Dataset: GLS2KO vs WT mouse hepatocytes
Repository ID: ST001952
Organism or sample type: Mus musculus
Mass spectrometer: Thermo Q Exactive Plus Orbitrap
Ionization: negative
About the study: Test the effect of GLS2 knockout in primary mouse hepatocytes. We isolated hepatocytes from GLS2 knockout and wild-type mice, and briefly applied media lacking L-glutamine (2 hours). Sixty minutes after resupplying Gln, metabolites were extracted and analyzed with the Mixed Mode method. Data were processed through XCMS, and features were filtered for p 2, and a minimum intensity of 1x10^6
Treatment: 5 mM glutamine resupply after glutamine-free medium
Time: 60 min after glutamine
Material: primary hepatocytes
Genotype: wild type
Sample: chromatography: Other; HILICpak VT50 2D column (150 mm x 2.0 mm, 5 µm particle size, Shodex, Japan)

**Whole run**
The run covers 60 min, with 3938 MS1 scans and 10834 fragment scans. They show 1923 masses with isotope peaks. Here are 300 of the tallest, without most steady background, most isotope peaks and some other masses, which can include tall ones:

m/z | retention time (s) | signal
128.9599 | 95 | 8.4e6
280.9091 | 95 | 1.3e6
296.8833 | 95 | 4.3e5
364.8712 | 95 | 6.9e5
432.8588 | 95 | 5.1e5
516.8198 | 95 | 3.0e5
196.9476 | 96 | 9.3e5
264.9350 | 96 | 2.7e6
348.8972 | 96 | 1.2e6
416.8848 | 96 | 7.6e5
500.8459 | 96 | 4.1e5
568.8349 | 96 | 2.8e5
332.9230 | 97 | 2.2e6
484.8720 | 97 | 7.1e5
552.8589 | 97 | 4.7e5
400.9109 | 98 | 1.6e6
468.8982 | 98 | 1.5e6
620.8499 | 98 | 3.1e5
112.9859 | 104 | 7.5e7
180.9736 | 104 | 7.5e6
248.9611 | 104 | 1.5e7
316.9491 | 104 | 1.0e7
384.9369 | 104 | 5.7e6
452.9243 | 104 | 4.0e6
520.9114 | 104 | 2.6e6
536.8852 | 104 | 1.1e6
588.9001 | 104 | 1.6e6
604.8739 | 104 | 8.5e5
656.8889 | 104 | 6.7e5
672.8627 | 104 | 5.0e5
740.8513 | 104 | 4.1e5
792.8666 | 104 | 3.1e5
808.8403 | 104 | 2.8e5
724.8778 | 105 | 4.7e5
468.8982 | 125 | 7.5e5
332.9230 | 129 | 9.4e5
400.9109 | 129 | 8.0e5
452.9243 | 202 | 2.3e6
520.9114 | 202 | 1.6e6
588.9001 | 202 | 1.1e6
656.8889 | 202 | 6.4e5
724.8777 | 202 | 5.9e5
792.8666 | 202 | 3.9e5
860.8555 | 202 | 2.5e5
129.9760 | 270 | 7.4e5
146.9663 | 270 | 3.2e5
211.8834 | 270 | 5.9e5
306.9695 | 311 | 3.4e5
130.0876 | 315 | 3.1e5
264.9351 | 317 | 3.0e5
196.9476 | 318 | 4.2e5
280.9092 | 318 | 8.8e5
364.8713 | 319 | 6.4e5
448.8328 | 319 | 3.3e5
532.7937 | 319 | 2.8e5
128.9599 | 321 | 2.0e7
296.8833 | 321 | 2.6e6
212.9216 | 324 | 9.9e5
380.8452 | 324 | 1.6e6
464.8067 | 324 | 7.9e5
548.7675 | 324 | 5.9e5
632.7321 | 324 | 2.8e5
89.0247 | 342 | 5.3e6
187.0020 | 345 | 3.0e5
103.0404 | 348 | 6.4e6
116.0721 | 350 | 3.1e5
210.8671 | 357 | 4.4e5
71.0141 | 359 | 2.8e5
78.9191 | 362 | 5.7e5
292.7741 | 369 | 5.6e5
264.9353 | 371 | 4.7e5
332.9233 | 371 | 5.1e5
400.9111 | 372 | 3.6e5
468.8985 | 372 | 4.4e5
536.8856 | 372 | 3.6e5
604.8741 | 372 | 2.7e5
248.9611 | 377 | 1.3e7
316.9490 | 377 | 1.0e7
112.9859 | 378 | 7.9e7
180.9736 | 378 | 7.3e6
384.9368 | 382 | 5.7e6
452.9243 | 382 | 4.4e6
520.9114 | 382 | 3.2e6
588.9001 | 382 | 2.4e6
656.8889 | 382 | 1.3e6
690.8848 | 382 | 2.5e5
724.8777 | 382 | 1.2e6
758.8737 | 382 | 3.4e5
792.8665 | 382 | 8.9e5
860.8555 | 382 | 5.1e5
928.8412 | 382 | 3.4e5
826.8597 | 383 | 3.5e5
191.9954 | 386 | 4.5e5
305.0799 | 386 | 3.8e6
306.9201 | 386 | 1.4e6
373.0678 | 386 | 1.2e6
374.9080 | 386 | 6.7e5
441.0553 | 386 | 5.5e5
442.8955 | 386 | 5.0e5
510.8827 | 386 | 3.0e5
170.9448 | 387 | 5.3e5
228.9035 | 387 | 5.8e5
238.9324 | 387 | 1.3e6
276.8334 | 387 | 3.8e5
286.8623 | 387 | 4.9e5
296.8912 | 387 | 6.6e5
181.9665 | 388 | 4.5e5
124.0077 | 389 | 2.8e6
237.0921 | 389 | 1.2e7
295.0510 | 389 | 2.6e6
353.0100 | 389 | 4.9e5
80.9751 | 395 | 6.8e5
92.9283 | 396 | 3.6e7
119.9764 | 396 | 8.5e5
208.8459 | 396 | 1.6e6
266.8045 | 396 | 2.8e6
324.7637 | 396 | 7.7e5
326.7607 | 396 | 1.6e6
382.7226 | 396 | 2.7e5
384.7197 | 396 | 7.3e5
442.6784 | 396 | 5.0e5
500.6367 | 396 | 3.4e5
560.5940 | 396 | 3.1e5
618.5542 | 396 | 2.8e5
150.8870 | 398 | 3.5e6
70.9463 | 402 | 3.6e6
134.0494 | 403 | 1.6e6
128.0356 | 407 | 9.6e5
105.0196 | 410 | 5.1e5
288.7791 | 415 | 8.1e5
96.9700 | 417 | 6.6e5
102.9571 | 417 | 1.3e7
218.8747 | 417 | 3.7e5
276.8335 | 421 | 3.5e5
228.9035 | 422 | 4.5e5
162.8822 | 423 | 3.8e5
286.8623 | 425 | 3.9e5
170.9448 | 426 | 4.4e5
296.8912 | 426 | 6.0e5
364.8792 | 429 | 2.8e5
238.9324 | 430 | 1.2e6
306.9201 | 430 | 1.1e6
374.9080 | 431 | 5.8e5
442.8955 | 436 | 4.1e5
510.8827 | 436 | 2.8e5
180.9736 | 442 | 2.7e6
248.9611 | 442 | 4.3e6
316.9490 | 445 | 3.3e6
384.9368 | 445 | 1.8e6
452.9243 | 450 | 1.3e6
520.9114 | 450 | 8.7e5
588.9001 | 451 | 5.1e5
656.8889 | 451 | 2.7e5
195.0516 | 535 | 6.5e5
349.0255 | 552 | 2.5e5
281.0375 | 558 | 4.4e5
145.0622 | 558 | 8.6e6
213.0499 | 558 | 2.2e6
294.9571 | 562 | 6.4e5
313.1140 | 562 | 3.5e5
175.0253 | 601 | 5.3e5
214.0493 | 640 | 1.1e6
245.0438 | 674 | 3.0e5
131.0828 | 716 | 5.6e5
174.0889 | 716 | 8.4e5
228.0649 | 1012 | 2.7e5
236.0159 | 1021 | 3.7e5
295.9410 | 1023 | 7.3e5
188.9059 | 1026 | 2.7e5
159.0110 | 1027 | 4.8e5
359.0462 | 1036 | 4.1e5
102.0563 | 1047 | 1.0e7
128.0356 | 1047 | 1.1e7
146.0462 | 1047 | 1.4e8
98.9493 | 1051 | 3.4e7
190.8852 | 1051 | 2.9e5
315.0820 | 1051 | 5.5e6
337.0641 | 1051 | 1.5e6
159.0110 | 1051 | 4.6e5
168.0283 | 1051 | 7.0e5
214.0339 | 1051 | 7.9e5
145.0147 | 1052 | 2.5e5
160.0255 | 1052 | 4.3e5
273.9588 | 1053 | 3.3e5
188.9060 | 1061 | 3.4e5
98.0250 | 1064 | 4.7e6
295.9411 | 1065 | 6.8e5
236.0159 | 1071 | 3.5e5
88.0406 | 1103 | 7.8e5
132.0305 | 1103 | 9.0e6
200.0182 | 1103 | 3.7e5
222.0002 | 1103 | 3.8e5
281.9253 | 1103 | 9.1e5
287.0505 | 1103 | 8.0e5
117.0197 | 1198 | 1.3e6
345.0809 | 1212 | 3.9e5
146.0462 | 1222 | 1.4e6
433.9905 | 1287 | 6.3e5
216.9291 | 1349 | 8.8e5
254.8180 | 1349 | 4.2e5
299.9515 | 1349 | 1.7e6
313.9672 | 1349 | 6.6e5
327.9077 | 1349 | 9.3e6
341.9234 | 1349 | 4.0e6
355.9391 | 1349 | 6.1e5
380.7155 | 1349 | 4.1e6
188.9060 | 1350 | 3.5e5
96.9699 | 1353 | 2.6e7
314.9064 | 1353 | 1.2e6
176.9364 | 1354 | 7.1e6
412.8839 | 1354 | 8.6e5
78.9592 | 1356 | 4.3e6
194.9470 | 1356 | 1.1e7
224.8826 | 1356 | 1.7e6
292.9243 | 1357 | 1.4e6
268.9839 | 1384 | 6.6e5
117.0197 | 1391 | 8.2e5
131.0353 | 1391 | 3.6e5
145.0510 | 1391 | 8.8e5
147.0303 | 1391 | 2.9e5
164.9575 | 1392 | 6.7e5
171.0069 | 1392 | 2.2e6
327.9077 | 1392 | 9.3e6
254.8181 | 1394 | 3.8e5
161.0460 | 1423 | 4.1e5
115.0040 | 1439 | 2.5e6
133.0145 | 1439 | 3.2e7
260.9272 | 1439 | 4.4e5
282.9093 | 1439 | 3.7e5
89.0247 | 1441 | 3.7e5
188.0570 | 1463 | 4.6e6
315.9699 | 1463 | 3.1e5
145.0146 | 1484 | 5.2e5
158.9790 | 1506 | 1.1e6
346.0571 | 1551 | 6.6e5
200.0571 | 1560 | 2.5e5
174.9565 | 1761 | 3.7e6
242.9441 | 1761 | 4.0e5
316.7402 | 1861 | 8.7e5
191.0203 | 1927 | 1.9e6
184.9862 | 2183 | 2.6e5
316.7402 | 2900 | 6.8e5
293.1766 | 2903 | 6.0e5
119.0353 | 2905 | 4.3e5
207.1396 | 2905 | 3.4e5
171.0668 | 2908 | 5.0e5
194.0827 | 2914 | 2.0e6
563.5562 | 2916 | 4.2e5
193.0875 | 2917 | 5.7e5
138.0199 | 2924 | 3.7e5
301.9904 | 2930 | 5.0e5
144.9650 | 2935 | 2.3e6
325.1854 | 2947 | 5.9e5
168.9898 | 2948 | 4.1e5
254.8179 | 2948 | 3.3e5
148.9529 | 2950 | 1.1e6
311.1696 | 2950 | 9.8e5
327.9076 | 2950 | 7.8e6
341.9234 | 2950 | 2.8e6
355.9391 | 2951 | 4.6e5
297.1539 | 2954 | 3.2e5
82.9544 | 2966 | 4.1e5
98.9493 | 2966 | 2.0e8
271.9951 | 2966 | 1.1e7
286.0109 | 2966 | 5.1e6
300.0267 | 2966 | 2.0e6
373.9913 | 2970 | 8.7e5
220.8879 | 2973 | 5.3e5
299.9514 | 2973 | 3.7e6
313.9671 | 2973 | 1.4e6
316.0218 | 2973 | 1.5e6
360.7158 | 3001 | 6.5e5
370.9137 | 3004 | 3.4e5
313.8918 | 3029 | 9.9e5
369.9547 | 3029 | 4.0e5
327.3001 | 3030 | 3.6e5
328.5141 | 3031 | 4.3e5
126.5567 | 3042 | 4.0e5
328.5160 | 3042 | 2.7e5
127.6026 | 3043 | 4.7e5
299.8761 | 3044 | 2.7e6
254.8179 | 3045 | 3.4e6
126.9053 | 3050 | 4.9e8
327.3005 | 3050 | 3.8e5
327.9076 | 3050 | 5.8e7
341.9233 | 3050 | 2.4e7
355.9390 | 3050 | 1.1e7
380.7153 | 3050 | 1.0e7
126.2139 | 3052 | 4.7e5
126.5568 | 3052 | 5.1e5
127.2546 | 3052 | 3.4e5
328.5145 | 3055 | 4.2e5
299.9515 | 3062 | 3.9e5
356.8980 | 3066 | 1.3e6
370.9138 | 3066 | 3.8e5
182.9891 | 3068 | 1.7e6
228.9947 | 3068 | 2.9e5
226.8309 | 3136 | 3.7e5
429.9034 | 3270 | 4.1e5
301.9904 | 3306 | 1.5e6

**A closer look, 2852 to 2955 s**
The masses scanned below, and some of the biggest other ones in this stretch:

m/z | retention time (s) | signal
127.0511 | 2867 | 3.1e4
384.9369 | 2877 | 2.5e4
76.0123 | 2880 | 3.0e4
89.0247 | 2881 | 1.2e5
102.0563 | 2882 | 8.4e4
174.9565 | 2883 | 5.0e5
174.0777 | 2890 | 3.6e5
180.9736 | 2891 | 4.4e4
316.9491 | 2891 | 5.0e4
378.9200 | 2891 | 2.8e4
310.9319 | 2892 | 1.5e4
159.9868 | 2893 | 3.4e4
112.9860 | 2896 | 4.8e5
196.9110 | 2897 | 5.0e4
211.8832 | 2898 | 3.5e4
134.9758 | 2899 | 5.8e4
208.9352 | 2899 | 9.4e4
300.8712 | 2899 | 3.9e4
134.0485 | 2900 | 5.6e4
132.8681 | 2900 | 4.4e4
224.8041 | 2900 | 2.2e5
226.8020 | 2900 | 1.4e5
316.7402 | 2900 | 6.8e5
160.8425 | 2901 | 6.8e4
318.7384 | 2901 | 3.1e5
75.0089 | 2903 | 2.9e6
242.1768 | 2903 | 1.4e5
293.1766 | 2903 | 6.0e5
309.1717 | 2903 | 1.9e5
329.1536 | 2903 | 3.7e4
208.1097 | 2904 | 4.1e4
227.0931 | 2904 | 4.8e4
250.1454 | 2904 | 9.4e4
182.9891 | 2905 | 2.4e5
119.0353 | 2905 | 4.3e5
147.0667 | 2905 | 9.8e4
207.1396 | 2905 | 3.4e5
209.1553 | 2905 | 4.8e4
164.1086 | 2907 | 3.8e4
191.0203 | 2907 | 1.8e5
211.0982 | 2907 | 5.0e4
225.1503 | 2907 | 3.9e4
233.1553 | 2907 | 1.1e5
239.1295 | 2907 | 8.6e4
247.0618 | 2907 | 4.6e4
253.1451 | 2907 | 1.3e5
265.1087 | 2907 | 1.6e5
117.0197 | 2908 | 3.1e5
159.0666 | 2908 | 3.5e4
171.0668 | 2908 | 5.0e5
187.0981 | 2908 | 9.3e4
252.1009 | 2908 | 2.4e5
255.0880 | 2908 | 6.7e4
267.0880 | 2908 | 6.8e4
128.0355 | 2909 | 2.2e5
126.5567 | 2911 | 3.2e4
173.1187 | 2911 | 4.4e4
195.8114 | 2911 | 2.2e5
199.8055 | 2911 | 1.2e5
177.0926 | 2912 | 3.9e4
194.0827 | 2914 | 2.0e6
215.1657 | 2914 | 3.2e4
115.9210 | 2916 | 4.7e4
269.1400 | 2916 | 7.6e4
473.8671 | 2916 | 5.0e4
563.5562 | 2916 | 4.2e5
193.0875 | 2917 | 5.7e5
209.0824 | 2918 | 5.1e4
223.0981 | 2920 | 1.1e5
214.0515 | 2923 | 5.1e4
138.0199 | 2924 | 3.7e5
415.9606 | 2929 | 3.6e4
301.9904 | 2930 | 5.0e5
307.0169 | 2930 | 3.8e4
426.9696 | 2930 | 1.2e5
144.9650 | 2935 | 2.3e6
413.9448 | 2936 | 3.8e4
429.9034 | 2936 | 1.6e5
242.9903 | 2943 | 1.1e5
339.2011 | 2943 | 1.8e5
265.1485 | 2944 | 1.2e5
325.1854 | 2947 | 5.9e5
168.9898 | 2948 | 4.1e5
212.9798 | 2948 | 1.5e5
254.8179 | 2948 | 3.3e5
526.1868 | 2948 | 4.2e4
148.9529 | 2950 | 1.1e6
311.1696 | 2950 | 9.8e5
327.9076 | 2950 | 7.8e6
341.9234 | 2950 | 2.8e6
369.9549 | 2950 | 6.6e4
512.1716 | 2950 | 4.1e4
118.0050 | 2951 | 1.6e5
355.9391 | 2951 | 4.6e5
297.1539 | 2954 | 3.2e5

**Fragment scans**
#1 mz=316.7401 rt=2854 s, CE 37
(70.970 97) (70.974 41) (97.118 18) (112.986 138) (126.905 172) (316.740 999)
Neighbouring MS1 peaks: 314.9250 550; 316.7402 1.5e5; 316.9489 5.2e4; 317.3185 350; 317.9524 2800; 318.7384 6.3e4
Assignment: Reads as inorganic or metal-containing ion. (p = 0.65)

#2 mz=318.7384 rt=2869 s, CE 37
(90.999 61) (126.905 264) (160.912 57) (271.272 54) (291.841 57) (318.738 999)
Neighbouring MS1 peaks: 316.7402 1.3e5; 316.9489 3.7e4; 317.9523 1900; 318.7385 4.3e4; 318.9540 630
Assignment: Reads as inorganic or metal-containing ion. (p = 0.65)

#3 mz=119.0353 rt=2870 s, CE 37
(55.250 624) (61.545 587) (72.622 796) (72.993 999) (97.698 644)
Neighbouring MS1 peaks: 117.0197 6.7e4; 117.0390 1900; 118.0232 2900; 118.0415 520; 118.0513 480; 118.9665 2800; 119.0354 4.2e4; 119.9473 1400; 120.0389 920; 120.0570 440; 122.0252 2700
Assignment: Ion formula probably C4H7O4-. A better scan would help confirm this. Some main peaks are unassigned, so the spectrum may be mixed.

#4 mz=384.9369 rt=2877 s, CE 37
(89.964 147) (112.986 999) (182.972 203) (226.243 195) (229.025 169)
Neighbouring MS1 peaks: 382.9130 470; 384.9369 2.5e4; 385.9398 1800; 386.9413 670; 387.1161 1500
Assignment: Reads as inorganic or metal-containing ion. (p = 0.65)

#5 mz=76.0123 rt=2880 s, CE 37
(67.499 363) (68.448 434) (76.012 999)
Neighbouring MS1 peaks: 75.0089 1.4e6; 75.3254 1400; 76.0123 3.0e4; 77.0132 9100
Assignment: Composition C2H3O3-; not identified further. What was isolated is the M+1 isotope of that ion.

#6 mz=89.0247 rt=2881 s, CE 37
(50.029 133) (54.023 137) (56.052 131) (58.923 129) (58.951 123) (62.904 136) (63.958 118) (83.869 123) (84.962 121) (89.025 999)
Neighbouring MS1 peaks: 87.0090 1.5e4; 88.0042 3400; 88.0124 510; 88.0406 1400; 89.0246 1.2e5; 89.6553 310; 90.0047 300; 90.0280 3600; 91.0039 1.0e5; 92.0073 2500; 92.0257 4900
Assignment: Composition C3H5O3-; not identified further. Some main peaks are unassigned, so the spectrum may be mixed.

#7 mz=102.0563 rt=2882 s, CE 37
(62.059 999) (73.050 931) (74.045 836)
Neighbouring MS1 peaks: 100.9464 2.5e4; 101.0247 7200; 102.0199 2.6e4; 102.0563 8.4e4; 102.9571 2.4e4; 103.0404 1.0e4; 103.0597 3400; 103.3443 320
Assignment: Composition C4H8NO2-; not identified further. Some main peaks are unassigned, so the spectrum may be mixed.

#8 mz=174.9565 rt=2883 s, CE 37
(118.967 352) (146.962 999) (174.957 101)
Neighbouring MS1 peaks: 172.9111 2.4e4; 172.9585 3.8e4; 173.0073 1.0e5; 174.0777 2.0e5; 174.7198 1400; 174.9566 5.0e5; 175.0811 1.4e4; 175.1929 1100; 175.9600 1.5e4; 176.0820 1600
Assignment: Reads as inorganic or metal-containing ion. (p = 0.80)

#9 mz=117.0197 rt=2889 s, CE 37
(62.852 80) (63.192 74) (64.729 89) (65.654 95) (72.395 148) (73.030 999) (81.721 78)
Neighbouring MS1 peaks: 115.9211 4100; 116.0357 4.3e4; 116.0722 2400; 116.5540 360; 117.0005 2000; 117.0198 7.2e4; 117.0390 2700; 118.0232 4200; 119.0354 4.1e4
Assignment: Composition C4H5O4-; not identified further. A better scan would help confirm this. (p = 0.97).
Fragment ions: 73.030 C3H5O2- (CO2 lost)

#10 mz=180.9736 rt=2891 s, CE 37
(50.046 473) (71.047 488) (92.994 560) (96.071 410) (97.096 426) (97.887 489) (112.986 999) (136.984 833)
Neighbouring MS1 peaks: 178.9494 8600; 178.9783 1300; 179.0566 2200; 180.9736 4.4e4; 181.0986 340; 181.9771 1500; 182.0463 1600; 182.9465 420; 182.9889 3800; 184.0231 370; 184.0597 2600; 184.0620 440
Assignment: C3HF3NaO4-; most likely C2HF3O2 as [M-H+HCOONa]-. No structure assigned. This ion alone may not settle the call. (p = 0.81).
Fragment ions: 136.984 C2HF3NaO2- (CO2 lost) | 112.986 C2F3O2- (CHNaO2 lost)

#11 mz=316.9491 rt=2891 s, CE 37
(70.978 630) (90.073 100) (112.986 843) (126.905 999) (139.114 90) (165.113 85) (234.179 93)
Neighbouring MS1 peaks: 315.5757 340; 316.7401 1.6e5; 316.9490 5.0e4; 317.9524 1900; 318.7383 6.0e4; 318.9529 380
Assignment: Reads as inorganic or metal-containing ion. (p = 0.80) The spectrum may be mixed.

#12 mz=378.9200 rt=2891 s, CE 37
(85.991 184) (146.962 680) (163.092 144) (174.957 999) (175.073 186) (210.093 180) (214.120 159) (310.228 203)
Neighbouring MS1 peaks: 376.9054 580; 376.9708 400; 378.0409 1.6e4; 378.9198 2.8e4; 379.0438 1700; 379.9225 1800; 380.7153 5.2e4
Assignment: Reads as inorganic or metal-containing ion. A better scan would help confirm this. (p = 0.78)

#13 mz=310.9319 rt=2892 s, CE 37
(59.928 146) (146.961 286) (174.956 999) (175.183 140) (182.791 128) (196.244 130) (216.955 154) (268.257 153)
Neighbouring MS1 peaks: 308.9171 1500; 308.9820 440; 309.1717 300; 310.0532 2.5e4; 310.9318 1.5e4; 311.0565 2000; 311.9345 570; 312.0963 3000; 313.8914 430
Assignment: Reads as inorganic or metal-containing ion. (p = 0.65)

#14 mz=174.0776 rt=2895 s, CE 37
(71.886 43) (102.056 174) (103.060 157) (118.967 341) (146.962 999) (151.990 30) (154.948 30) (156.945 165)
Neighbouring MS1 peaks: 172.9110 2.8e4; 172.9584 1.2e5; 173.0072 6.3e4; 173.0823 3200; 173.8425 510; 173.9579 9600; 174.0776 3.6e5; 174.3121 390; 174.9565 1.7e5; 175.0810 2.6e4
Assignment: Ion formula probably C7H12NO4-. Some main peaks are unassigned, so the spectrum may be mixed.

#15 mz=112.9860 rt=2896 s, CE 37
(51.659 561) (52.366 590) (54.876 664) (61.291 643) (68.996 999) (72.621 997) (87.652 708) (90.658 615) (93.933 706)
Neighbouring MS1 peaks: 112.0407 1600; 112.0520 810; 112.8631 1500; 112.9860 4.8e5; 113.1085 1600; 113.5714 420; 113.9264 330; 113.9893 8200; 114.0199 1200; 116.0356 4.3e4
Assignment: Composition C2F3O2-; not identified further. A better scan would help confirm this. Some main peaks are unassigned, so the spectrum may be mixed.

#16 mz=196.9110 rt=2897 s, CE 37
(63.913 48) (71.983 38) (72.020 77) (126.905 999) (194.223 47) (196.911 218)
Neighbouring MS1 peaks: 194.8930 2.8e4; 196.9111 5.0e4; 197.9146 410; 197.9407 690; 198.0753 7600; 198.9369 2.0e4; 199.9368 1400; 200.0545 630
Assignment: Reads as inorganic or metal-containing ion. (p = 0.65)

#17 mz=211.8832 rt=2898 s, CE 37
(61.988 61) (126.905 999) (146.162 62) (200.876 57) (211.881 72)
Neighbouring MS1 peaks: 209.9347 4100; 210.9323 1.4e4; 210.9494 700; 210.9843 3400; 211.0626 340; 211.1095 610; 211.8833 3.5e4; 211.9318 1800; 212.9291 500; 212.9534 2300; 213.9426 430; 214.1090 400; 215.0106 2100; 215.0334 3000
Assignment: Reads as inorganic or metal-containing ion. (p = 0.65)

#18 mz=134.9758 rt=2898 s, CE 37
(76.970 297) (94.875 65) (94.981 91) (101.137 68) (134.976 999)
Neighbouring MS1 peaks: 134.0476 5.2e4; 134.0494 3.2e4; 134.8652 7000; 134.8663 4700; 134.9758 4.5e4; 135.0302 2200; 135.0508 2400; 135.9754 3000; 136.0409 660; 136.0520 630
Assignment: Ion formula probably C3H3O4S-. (p = 0.69).
Fragment ions: 134.976 precursor | 76.970 CHO2S- (C2H2O2 lost)

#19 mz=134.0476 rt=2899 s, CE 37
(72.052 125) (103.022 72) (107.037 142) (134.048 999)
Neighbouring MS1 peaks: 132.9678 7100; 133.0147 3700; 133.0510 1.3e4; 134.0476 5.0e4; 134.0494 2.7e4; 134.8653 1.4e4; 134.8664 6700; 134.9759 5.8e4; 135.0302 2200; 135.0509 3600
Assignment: C5H4N5-; most likely C5H5N5 as [M-H]-. No structure assigned.

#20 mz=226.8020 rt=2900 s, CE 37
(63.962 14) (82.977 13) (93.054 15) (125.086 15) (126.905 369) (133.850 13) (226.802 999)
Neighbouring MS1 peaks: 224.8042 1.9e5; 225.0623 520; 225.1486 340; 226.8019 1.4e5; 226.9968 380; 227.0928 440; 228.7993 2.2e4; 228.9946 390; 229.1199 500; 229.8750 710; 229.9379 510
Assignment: Reads as inorganic or metal-containing ion. (p = 0.65)

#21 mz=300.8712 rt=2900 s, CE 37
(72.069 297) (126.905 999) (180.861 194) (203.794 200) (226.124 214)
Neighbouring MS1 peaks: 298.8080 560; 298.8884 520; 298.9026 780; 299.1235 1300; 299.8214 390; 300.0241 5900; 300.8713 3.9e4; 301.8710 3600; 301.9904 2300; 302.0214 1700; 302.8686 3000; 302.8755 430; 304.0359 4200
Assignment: Reads as inorganic or metal-containing ion. (p = 0.65)

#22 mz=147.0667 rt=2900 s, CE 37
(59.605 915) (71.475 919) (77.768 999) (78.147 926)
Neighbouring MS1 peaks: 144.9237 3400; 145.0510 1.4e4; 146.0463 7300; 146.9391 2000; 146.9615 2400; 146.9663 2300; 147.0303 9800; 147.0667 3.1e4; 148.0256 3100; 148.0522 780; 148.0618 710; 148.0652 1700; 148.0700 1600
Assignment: Composition C6H11O4-; not identified further. A better scan would help confirm this. Some main peaks are unassigned, so the spectrum may be mixed.

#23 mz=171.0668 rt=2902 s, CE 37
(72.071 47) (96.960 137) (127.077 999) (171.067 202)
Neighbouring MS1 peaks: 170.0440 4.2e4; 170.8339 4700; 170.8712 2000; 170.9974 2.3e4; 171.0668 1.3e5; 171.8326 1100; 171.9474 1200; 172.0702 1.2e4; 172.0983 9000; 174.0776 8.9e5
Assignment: C8H11O4-; most likely C8H12O4 as [M-H]-. No structure assigned. (p = 0.94).
Fragment ions: 171.067 precursor | 127.077 C7H11O2- (CO2 lost)
Chance of each structure for C8H12O4 [M-H]-: 1,4-Cyclohexanedicarboxylic acid, O=C(O)C1CCC(C(=O)O)CC1: 0.34 | not listed: 0.66

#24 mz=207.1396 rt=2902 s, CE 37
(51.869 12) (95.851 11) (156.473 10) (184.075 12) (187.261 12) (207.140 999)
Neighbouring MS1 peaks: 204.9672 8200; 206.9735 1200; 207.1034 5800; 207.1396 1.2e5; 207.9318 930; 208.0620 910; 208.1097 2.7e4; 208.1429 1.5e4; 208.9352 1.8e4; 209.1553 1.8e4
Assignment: Composition C13H19O2-; not identified further. A better scan would help confirm this.

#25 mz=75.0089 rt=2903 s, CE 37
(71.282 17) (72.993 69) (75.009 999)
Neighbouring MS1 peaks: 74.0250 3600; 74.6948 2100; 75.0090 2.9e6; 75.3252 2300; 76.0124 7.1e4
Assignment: Composition C2H3O3-; not identified further. May be an in-source fragment.

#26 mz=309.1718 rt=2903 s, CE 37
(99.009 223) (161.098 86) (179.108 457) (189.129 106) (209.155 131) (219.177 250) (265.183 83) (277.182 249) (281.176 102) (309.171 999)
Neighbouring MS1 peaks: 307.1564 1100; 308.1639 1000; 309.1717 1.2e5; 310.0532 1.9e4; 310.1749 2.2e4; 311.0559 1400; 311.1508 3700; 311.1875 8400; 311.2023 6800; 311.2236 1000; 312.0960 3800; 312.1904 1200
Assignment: C17H25O5-; most likely C17H26O5 as [M-H]-. No structure assigned. (p = 0.82).
Fragment ions: 309.171 precursor | 281.176 C16H25O4- (CO lost) | 219.177 C15H23O- (C2H2O4 lost) | 209.155 C13H21O2- | 189.129 C13H17O- | 179.108 C11H15O2- | 161.098 C11H13O- | 99.009 C4H3O3-
Chance of each structure for C17H26O5 [M-H]-: CCCCC12CCC3C(C)CCC4CC(=O)OC(O1)C43OO2: 0.06 | CC(C)CC12CCC3C(C)CCC4CC(=O)OC(O1)C43OO2: 0.04 | not listed: 0.90

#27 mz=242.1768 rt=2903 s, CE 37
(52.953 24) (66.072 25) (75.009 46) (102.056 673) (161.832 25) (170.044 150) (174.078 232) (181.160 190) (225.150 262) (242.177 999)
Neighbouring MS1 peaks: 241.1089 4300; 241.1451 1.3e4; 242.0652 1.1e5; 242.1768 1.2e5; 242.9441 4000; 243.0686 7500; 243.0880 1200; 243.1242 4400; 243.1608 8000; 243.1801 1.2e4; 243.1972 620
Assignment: C13H24NO3-; most likely C13H25NO3 as [M-H]-. No structure assigned. (p = 0.96).
Fragment ions: 242.177 precursor | 225.150 C13H21O3- (NH3 lost) | 181.160 C12H21O- (CH3NO2 lost) | 102.056 C4H8NO2- | 75.009 C2H3O3-
Chance of each structure for C13H25NO3 [M-H]-: 2-amino-4-oxotridecanoic acid, CCCCCCCCCC(=O)CC(N)C(=O)O: 0.09 | C9:0 GABA, CCCCCCCCC(=O)NCCCC(=O)O (in silico): 0.05 | not listed: 0.86

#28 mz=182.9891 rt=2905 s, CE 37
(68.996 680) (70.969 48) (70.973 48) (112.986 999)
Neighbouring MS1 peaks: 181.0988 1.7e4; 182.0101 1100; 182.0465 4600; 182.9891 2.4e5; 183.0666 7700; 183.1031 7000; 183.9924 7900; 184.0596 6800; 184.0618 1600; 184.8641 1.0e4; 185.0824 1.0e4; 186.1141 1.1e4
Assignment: Ion formula probably C3HF6O2-. (p = 0.81).
Fragment ions: 112.986 C2F3O2- (CHF3 lost) | 68.996 CF3-

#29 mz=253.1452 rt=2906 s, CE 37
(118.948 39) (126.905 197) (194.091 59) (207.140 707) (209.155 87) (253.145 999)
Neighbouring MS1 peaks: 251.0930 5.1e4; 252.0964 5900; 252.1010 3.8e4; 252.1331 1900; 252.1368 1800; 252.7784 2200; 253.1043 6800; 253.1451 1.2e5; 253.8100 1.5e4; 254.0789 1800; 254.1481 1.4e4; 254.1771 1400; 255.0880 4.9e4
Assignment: Composition C14H21O4-; not identified further. (p = 0.99).
Fragment ions: 253.145 precursor | 209.155 C13H21O2- (CO2 lost) | 207.140 C13H19O2- (CH2O2 lost)

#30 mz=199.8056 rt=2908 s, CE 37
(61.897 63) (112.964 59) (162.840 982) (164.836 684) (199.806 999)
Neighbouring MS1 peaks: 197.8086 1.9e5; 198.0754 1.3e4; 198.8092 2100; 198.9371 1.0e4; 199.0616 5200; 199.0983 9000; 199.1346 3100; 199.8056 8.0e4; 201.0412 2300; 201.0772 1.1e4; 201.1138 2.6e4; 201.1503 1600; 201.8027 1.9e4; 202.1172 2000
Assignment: Reads as inorganic or metal-containing ion. (p = 0.65)

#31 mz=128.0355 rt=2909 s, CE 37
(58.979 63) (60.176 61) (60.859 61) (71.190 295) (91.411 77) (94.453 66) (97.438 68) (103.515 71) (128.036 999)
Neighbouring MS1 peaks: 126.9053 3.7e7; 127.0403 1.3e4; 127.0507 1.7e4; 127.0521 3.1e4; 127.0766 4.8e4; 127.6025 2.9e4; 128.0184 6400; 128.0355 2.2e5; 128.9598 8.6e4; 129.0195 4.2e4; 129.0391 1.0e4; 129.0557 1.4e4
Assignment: Composition C5H6NO3-; not identified further. A better scan would help confirm this.

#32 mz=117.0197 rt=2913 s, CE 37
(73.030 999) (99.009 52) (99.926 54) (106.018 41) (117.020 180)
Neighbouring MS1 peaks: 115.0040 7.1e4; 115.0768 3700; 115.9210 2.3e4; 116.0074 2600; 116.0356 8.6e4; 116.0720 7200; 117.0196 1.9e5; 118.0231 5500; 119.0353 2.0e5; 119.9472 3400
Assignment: Composition C4H5O4-; not identified further. (p = 1.00).
Fragment ions: 117.020 precursor | 99.009 C4H3O3- (H2O lost) | 73.030 C3H5O2- (CO2 lost)

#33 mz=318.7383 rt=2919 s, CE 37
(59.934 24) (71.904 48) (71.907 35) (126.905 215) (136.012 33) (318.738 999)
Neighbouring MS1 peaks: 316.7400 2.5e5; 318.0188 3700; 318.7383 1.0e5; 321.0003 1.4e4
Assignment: Reads as inorganic or metal-containing ion. (p = 0.65)

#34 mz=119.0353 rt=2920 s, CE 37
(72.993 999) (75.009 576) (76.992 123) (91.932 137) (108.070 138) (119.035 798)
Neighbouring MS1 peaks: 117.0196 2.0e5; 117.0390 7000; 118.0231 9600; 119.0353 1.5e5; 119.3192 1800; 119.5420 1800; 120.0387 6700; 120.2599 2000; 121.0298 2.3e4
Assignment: Composition C4H7O4-; not identified further. (p = 1.00).
Fragment ions: 119.035 precursor | 75.009 C2H3O3- (C2H4O lost) | 72.993 C2HO3- (C2H6O lost)

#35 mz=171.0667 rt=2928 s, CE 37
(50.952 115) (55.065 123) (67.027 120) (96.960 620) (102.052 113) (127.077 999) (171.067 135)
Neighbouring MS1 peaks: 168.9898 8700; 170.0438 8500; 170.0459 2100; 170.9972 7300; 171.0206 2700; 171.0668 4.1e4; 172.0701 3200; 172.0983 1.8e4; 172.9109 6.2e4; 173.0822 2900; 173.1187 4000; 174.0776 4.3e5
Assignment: C8H11O4-; most likely C8H12O4 as [M-H]-. No structure assigned.

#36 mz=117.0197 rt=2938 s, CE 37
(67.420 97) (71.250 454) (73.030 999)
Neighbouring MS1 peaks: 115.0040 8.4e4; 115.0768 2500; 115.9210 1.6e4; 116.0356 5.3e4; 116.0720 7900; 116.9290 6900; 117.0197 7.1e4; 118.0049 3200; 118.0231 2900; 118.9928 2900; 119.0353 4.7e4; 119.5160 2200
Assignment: Composition C4H5O4-; not identified further. A better scan would help confirm this. (p = 0.98).
Fragment ions: 73.030 C3H5O2- (CO2 lost)

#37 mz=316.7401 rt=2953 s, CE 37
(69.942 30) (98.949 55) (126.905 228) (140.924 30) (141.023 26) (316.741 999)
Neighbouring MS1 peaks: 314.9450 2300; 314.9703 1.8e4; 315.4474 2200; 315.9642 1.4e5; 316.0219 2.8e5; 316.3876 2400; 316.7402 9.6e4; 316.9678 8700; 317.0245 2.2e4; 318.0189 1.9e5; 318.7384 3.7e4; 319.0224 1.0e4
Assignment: Reads as inorganic or metal-containing ion. (p = 0.65)

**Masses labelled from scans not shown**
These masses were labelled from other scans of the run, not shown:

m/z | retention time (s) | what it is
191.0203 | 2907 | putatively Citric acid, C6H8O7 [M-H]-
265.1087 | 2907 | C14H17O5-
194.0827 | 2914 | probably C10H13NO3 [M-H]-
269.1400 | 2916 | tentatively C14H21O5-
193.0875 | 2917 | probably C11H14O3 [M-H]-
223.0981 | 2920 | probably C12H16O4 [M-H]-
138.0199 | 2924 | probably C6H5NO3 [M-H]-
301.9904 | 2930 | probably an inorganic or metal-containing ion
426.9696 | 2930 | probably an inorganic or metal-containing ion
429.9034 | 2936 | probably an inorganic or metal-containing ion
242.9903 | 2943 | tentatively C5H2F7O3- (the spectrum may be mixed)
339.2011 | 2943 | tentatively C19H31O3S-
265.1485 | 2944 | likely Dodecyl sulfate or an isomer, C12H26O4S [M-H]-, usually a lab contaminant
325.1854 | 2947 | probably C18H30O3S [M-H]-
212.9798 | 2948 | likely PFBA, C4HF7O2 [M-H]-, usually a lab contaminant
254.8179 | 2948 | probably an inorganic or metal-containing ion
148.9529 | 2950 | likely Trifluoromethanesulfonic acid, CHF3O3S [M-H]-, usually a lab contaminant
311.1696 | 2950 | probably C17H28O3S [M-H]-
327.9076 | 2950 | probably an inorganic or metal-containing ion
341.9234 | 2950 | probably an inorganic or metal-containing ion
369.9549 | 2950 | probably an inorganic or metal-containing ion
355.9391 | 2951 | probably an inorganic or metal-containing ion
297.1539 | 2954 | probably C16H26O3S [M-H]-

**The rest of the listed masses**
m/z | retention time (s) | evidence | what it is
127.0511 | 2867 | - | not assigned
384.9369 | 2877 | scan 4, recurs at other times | probably an inorganic or metal-containing ion (perhaps background, or a peak's tail)
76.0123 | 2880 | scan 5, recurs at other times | perhaps an isotope peak of C2H3O3- (perhaps background, or a peak's tail)
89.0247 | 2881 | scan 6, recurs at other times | probably C3H5O3- (the spectrum may be mixed) (perhaps background, or a peak's tail)
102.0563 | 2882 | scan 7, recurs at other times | probably C4H8NO2- (the spectrum may be mixed) (perhaps background, or a peak's tail)
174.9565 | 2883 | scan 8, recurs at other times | probably an inorganic or metal-containing ion (perhaps background, or a peak's tail)
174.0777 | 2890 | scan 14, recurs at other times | tentatively C7H12NO4- (the spectrum may be mixed) (perhaps background, or a peak's tail)
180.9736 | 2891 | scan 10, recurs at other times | probably C2HF3O2 [M-H+HCOONa]- (perhaps background, or a peak's tail)
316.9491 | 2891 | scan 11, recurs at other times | probably an inorganic or metal-containing ion (perhaps background, or a peak's tail)
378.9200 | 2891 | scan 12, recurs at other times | probably an inorganic or metal-containing ion (perhaps background, or a peak's tail)
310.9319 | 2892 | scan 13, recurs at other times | probably an inorganic or metal-containing ion (perhaps background, or a peak's tail)
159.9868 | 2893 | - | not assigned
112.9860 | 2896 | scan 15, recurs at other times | probably C2F3O2- (the spectrum may be mixed) (perhaps background, or a peak's tail)
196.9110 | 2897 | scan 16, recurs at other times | probably an inorganic or metal-containing ion (perhaps background, or a peak's tail)
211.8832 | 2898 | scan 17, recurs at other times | probably an inorganic or metal-containing ion (perhaps background, or a peak's tail)
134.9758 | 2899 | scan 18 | tentatively C3H3O4S-
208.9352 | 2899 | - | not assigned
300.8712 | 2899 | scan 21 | probably an inorganic or metal-containing ion
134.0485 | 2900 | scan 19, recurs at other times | probably C5H5N5 [M-H]- (perhaps background, or a peak's tail)
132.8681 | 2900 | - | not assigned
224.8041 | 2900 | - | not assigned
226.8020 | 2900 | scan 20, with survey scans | probably an isotope peak of 224.8041
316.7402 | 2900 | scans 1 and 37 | probably an inorganic or metal-containing ion
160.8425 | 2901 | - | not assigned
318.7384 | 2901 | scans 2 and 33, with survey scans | probably an isotope peak of 316.7402
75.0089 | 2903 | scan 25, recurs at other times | probably C2H3O3- (perhaps background, or a peak's tail)
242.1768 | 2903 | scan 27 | probably C13H25NO3 [M-H]-
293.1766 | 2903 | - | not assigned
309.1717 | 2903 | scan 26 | probably C17H26O5 [M-H]-
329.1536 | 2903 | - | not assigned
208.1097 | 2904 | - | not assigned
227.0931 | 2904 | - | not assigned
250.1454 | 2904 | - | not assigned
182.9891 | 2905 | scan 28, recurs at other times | tentatively C3HF6O2- (perhaps background, or a peak's tail)
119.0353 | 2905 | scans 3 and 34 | tentatively C4H7O4- (the spectrum may be mixed)
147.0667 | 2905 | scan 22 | probably C6H11O4- (the spectrum may be mixed)
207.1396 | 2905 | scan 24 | probably C13H19O2-
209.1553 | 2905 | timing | probably an in-source fragment of the molecule that gives 309.1717 (C17H26O5)
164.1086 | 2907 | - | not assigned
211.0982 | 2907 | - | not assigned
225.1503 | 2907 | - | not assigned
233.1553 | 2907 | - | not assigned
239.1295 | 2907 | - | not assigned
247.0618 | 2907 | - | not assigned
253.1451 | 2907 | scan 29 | C14H21O4-
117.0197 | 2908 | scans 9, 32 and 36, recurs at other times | probably C4H5O4- (perhaps background, or a peak's tail)
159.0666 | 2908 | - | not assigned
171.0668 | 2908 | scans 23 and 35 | probably C8H12O4 [M-H]-
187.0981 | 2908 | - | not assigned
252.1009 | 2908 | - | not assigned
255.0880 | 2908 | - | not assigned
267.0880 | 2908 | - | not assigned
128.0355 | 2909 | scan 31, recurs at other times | probably C5H6NO3- (perhaps background, or a peak's tail)
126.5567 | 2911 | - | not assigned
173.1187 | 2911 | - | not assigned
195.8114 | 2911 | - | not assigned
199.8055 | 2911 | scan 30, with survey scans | probably an isotope peak of 197.8085
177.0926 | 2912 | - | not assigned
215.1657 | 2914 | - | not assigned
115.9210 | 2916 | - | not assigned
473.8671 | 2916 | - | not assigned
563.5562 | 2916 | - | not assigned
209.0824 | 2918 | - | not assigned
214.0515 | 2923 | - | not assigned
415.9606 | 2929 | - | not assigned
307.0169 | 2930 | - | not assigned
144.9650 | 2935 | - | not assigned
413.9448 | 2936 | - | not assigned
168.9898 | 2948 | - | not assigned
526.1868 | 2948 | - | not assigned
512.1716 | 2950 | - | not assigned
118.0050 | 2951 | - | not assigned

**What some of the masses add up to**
- At 2903 s, 2 masses probably come from one molecule, C17H26O5: 309.1717 [M-H]- and 209.1553 fragment.